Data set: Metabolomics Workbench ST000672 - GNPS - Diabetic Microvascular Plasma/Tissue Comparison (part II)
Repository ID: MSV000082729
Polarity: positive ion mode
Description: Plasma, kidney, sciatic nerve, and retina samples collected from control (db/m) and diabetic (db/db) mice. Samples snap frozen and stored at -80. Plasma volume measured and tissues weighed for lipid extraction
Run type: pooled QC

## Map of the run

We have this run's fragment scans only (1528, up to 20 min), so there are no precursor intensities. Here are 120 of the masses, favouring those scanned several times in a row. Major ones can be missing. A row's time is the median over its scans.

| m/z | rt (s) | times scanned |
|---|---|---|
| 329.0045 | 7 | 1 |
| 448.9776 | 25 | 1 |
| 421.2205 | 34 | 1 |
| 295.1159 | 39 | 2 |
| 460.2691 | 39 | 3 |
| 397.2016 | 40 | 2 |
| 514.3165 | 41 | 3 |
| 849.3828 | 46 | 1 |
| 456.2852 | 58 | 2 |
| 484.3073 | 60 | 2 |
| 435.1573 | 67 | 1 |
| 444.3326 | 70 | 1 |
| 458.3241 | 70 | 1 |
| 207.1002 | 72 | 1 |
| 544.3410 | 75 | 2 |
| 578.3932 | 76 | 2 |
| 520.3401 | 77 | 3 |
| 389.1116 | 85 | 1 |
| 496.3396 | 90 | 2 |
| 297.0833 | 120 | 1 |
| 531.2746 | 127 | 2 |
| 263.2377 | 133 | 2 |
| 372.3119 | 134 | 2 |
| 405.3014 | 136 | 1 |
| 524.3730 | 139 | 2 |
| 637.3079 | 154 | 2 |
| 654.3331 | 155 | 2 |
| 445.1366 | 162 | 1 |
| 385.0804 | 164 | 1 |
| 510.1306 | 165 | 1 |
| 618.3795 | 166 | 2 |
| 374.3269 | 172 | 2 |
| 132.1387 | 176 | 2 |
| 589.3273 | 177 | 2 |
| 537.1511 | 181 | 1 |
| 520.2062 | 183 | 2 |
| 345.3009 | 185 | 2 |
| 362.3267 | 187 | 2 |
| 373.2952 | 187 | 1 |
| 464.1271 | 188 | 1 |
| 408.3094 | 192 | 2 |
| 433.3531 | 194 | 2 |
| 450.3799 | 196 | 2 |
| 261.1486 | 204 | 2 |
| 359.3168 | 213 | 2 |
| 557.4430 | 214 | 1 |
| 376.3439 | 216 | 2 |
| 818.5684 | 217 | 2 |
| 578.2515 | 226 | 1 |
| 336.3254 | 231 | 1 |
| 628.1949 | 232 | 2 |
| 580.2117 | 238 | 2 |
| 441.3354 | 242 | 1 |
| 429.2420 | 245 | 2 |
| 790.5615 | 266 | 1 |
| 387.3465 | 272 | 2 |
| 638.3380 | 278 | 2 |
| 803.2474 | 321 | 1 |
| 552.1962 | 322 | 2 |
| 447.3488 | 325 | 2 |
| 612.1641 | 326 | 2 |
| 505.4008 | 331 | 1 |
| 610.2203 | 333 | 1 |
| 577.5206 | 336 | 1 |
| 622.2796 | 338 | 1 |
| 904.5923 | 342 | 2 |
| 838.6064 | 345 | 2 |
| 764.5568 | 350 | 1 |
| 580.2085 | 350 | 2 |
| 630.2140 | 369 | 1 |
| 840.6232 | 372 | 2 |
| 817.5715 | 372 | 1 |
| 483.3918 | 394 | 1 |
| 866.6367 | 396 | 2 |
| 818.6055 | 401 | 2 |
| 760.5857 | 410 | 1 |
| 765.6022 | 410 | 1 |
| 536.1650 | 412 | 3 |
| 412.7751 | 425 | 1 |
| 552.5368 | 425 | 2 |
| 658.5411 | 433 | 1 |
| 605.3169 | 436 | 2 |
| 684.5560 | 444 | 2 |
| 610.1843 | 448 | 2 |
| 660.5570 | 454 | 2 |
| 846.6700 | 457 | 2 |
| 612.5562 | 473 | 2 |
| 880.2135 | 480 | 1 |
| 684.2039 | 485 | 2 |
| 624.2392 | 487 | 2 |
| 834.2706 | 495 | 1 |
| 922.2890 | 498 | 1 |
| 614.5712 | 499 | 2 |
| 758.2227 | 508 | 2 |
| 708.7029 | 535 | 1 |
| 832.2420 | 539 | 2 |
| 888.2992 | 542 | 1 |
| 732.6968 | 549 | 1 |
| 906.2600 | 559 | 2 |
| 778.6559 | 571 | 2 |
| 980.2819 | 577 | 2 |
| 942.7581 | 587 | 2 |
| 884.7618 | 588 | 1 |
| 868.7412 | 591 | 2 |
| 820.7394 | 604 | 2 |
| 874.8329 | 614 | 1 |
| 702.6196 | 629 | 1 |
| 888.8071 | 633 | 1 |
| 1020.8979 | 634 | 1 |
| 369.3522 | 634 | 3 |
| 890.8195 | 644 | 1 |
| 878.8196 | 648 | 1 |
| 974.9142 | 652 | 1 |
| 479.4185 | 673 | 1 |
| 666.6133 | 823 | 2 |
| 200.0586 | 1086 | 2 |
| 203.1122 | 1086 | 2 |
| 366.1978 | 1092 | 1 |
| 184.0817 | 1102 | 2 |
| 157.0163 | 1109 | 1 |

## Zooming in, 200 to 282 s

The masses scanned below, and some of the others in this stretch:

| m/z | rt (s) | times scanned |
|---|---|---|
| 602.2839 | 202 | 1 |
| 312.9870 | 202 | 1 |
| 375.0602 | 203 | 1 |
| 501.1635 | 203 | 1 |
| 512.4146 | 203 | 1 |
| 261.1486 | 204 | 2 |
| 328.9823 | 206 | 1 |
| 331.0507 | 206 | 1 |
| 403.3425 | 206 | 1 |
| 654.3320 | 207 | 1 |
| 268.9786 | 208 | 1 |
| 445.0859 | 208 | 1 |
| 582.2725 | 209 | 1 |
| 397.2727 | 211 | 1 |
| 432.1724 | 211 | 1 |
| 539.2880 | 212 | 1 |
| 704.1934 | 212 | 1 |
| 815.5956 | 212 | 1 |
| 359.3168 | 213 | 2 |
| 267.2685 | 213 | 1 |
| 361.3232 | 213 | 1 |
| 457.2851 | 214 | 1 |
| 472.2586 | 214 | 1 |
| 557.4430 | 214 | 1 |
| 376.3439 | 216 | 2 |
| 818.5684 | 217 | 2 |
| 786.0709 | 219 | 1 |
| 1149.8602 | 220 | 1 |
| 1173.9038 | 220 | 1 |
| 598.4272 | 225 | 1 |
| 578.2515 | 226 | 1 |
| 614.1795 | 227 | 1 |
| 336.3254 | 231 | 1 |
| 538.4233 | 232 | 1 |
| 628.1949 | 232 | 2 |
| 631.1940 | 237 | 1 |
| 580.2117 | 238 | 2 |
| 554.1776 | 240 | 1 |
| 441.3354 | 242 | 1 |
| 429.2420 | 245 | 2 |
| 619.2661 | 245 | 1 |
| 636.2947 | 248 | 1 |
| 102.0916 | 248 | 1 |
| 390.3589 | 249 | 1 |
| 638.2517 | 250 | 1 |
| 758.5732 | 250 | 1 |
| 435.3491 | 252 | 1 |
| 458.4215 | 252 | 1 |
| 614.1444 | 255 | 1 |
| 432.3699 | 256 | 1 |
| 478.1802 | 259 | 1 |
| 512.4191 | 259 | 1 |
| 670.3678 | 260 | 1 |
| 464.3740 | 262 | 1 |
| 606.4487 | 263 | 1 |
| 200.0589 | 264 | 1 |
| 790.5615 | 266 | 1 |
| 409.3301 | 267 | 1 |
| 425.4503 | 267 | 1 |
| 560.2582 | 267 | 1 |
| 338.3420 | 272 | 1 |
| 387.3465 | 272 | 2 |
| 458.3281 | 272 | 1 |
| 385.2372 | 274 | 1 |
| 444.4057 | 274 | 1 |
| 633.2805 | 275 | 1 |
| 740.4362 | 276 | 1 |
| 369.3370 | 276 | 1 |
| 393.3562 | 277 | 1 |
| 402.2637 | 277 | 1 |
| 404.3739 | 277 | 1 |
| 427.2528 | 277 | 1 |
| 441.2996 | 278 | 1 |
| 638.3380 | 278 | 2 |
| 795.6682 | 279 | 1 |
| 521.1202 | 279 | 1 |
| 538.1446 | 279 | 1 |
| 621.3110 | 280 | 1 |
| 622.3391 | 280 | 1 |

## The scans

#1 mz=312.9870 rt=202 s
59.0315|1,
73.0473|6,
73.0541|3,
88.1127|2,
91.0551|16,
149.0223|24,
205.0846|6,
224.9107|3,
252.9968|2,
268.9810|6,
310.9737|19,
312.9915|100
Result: Fragments with one fitting formula: 91.0551 C7H7+, 88.1127 C5H14N+. Possible markers: 91.0551 (benzyl or tropylium). Formula: undetermined. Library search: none.

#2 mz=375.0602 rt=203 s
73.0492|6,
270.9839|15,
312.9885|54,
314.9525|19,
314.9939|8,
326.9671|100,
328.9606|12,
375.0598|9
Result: Likely inorganic or metal-containing ion. Confidence 0.80.

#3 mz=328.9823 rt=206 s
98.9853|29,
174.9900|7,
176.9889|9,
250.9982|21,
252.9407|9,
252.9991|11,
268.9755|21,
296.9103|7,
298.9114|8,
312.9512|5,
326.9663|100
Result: Formula candidates: C10H11FKN2O3S2+, score 0.15. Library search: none.

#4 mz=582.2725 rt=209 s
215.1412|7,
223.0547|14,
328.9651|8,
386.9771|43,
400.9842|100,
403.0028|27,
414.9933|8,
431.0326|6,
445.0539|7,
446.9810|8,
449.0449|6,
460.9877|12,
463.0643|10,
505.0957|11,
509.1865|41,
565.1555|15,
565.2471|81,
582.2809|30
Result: Ion formula probably C33H36N5O5+. Much of the strong signal is not assigned to this ion.

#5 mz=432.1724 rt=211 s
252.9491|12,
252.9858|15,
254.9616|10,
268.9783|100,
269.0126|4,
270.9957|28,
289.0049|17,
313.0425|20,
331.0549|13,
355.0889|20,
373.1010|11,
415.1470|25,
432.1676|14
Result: Mass differences fit NH3 to 415.1470, C3H9N to 373.1010. Formula: undetermined. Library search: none.

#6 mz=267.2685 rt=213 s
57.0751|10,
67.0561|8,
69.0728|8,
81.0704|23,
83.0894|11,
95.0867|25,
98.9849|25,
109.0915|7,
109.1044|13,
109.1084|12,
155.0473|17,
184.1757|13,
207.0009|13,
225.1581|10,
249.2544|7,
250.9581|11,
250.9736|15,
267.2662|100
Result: Fragments with one fitting formula: 95.0867 C7H11+, 81.0704 C6H9+. Formula: undetermined. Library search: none.

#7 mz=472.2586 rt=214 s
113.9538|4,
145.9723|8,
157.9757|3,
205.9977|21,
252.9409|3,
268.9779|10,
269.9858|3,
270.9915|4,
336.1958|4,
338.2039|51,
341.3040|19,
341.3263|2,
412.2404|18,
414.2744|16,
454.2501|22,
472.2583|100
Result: Mass differences fit H2O to 454.2501, C2H4O2 to 412.2404. Formula: undetermined. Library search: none.

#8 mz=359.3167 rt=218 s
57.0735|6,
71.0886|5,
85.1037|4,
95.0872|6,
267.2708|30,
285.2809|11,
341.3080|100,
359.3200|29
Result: [M+H]+ of C21H42O4. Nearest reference: MG 18:0; the fit is partial. Belongs to monoacylglycerol.
Peak assignments:
  359.3200 C21H43O4+ precursor
  341.3080 C21H41O3+
  285.2809 C18H37O2+
  267.2708 C18H35O+

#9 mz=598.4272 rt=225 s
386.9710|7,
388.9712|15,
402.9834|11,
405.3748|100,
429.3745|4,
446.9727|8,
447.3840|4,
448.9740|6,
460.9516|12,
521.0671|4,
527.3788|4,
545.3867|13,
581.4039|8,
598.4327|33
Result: Formula candidates: C40H56NO3+, score 0.40. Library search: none.

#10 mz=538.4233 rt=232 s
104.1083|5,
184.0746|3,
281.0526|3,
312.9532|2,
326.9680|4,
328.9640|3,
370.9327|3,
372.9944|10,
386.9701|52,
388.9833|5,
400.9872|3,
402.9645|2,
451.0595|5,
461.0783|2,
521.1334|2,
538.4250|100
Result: Ion formula probably C28H61NO6P+.

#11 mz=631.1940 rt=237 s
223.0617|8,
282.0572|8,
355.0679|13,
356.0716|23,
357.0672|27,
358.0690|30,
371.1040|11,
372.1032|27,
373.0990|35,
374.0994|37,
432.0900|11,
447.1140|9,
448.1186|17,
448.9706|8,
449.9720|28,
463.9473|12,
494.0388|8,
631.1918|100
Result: Formula: undetermined. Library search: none.

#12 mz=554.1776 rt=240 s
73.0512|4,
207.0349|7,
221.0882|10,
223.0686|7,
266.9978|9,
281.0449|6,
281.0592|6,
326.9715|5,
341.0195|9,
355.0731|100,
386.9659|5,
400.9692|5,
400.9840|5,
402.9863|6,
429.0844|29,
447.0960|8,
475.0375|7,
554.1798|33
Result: Likely siloxane background ion. Confidence 0.95.

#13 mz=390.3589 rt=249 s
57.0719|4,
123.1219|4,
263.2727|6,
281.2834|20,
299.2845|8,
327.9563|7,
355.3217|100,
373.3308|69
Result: Ion C22H48NO4+, likely [M+NH4]+ of C22H44O4; structure open. Confidence 0.92. Class: Glycerolipids.
Peak assignments:
  373.3308 C22H45O4+
  355.3217 C22H43O3+
  281.2834 C19H37O+

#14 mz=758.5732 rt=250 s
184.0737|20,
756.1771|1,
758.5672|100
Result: Ion C42H81NO8P+, likely [M+H]+ of C42H80NO8P; structure open. Confidence 0.92. Class: Glycerophospholipids.
Peak assignments:
  758.5672 C42H81NO8P+ precursor
  184.0737 C5H15NO4P+

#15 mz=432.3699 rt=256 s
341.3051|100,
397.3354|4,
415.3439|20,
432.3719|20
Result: Ion C24H50NO5+, likely [M+NH4]+ of C24H46O5; structure open. Confidence 0.99.
Peak assignments:
  432.3719 C24H50NO5+ precursor
  415.3439 C24H47O5+
  397.3354 C24H45O4+
  341.3051 C21H41O3+

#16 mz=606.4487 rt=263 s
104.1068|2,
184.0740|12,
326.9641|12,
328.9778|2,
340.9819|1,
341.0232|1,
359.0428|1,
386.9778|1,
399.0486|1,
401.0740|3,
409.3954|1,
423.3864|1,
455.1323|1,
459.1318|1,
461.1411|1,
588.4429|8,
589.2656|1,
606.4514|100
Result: [M+H]+ of LPC 24:1, C32H64NO7P (rule-based lipid annotation).
Peak assignments:
  606.4514 C32H65NO7P+ precursor
  588.4429 C32H63NO6P+
  423.3864 C27H51O3+
  184.0740 C5H15NO4P+
  104.1068 C5H14NO+

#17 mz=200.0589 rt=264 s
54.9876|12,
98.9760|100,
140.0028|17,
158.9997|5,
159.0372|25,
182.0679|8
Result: Reads as calcium adduct ion (CaC7H14NO3+). Confidence 0.58.

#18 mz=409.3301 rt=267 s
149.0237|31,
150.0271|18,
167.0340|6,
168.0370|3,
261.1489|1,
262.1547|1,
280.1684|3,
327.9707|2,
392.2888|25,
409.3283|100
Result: Ion formula probably C23H46NaO4+. This ion alone may not settle the call.

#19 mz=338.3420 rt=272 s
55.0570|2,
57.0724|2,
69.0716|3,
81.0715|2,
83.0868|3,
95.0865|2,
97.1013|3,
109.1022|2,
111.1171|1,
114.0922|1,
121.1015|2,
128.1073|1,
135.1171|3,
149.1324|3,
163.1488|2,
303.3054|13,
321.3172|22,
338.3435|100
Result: Lipid FA 22:1 amide (C22H43NO, [M+H]+), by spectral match. Compound class: fatty acid amide.
Peak assignments:
  338.3435 C22H44NO+ precursor
  321.3172 C22H41O+
  303.3054 C22H39+
  163.1488 C12H19+
  149.1324 C11H17+
  135.1171 C10H15+
  128.1073 C7H14NO+
  121.1015 C9H13+
  114.0922 C6H12NO+
  111.1171 C8H15+
  109.1022 C8H13+
  97.1013 C7H13+
  95.0865 C7H11+
  83.0868 C6H11+

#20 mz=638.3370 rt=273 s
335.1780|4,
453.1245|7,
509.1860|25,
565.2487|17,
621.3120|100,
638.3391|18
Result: Ion formula probably C33H54NO7P2+. Confidence 0.59.
Ranked candidates for C33H50O7P2 [M+NH4]+:
  CC(C)(C)c1ccc(OP2OCC3(CO2)COP(=O)(Oc2ccc(C(C)(C)C)cc2C(C)(C)C)OC3)c(C(C)(C)C)c1, p=0.39
  something else, p=0.61
Peak assignments:
  638.3391 C33H54NO7P2+ precursor
  621.3120 C33H51O7P2+
  565.2487 C29H43O7P2+
  509.1860 C25H35O7P2+
  453.1245 C21H27O7P2+

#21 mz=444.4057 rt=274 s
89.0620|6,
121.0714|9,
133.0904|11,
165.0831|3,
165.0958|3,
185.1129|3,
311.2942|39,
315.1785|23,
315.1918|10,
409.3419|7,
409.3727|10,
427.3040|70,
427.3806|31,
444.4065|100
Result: Ion formula probably C26H54NO4+. This spectrum alone may not be enough to confirm it.

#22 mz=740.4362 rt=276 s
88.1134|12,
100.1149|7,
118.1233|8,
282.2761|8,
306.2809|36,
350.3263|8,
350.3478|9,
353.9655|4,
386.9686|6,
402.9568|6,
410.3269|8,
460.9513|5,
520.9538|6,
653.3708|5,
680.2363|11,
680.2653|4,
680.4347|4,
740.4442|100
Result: Fragments with one fitting formula: 118.1233 C6H16NO+, 88.1134 C5H14N+. Formula: undetermined. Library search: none.

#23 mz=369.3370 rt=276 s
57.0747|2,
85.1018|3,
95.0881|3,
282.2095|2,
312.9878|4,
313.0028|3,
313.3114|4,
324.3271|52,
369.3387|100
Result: Ion formula probably C23H45O3+. This ion alone may not settle the call.

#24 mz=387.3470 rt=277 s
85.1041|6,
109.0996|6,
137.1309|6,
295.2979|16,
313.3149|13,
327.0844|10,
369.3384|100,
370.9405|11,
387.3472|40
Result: Mass differences fit H2O to 369.3384. Formula candidates: C23H47O4+, score 0.72. If right, neutral C23H46O4, [M+H]+. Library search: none.

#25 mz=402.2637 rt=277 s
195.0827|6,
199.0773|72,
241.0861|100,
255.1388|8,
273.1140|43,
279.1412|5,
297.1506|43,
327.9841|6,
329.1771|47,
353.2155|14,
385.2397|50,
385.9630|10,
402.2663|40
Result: Ion C24H36NO4+, likely [M+NH4]+ of C24H32O4; structure open. Confidence 0.93. Class: Benzene and substituted derivatives.
Peak assignments:
  402.2663 C24H36NO4+ precursor
  385.2397 C24H33O4+
  329.1771 C20H25O4+
  273.1140 C16H17O4+
  255.1388 C17H19O2+
  199.0773 C13H11O2+

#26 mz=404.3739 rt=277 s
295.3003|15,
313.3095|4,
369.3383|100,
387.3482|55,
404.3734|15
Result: A weak lead: MG 20:0, C23H46O4, [M+NH4]+. Confidence 0.52.
Peak assignments:
  404.3734 C23H50NO4+ precursor
  387.3482 C23H47O4+
  369.3383 C23H45O3+
  313.3095 C20H41O2+
  295.3003 C20H39O+

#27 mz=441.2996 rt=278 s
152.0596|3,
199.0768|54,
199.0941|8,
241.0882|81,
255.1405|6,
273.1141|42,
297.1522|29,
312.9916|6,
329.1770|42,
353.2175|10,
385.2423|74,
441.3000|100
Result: Composition C26H42NaO4+; not identified further. This ion alone may not settle the call.

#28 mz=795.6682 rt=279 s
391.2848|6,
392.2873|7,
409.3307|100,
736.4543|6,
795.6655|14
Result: Comes out with scan 26, and together they fit one molecule, C23H46O4, as [M+NH4]+ there and [2M+Na]+ here. That would make the ion C46H92NaO8+.

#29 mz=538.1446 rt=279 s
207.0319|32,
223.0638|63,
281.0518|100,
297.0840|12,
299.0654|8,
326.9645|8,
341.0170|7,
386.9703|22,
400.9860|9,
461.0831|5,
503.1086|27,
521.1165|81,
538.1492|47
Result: Likely siloxane background ion. Confidence 0.95.

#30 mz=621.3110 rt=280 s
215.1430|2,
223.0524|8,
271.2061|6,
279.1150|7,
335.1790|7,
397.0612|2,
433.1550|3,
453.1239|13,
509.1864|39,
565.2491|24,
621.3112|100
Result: Ion C33H51O7P2+, likely [M+H]+ of C33H50O7P2; structure open. Confidence 0.95. Class: Benzene and substituted derivatives.
Peak assignments:
  621.3112 C33H51O7P2+ precursor
  565.2491 C29H43O7P2+
  509.1864 C25H35O7P2+
  453.1239 C21H27O7P2+
  433.1550 C19H31O7P2+
  397.0612 C17H19O7P2+
  271.2061 C19H27O+
  223.0524 C11H12O3P+
  215.1430 C15H19O+

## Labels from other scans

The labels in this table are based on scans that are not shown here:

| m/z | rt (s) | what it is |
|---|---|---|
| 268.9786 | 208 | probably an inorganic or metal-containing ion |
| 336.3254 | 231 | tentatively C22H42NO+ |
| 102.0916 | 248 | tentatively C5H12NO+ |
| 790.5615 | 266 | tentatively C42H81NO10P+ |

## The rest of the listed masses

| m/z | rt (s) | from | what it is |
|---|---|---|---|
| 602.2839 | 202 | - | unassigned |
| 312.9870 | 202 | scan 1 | unassigned |
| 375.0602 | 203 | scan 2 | probably an inorganic or metal-containing ion |
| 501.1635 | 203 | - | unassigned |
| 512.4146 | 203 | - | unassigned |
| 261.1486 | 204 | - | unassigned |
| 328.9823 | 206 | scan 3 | unassigned |
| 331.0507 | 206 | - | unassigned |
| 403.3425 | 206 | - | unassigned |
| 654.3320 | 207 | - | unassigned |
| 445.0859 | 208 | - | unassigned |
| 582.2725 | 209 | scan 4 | tentatively C33H36N5O5+ (the spectrum may be mixed) |
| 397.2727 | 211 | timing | probably [M+K]+ of the molecule that gives 359.3168 (tentatively MG 18:0 or an isomer) |
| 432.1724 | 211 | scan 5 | unassigned |
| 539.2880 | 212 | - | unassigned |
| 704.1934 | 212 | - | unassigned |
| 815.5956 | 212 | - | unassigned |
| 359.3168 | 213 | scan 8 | tentatively MG 18:0 or an isomer, C21H42O4 [M+H]+ |
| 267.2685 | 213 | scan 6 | unassigned |
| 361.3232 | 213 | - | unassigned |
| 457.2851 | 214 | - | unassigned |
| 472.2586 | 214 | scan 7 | unassigned |
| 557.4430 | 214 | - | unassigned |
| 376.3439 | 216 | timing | probably [M+NH4]+ of the molecule that gives 359.3168 (tentatively MG 18:0 or an isomer) |
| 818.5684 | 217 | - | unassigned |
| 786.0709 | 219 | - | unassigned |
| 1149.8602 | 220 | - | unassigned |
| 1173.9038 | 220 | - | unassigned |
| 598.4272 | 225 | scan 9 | unassigned |
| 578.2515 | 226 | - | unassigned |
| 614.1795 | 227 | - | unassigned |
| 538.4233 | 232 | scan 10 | tentatively C28H61NO6P+ |
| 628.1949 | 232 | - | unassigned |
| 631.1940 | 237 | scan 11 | unassigned |
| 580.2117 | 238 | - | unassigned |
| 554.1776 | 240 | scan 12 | probably a siloxane background ion |
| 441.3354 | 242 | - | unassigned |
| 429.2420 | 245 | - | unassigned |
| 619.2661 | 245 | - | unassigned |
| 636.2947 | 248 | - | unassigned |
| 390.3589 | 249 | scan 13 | probably C22H44O4 [M+NH4]+ |
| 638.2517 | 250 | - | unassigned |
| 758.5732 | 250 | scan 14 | probably C42H80NO8P [M+H]+ |
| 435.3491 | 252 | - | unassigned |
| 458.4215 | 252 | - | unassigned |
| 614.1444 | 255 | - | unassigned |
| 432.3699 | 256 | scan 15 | probably C24H46O5 [M+NH4]+ |
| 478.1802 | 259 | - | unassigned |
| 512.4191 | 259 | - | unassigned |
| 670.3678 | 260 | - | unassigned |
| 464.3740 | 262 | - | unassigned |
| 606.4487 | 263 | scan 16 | LPC 24:1, C32H64NO7P [M+H]+ |
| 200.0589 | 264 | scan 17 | probably a calcium adduct ion |
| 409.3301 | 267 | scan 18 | tentatively C23H46NaO4+ |
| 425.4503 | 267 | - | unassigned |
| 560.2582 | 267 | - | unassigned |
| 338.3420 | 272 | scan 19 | putatively FA 22:1 amide, C22H43NO [M+H]+, usually a lab contaminant |
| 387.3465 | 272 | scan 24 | unassigned |
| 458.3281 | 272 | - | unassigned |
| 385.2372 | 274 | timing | probably [M+H]+ of the molecule that gives 402.2637 (C24H32O4) |
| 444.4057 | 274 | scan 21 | tentatively C26H54NO4+ |
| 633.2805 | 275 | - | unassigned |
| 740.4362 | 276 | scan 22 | unassigned |
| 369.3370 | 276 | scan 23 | tentatively C23H45O3+ |
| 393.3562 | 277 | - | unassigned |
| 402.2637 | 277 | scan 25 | probably C24H32O4 [M+NH4]+ |
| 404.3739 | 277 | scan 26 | tentatively MG 20:0, C23H46O4 [M+NH4]+ |
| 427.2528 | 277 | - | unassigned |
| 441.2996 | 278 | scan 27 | probably C26H42NaO4+ |
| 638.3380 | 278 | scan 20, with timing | probably [M+NH4]+ of the molecule that gives 621.3110 (C33H50O7P2) |
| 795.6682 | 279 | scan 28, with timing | probably [2M+Na]+ of the molecule that gives 404.3739 (tentatively MG 20:0) |
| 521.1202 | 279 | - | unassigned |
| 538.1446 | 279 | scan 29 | probably a siloxane background ion |
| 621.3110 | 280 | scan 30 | probably C33H50O7P2 [M+H]+ |
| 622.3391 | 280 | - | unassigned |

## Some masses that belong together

- At 213 s, 3 masses probably come from one molecule, tentatively MG 18:0 or an isomer (C21H42O4): 359.3168 [M+H]+, 376.3439 [M+NH4]+ and 397.2727 [M+K]+.
- At 277 s, 2 masses probably come from one molecule, C24H32O4: 402.2637 [M+NH4]+ and 385.2372 [M+H]+.
- At 277 s, 2 masses probably come from one molecule, tentatively MG 20:0 (C23H46O4): 404.3739 [M+NH4]+ and 795.6682 [2M+Na]+.
- At 280 s, 2 masses probably come from one molecule, C33H50O7P2: 621.3110 [M+H]+ and 638.3380 [M+NH4]+.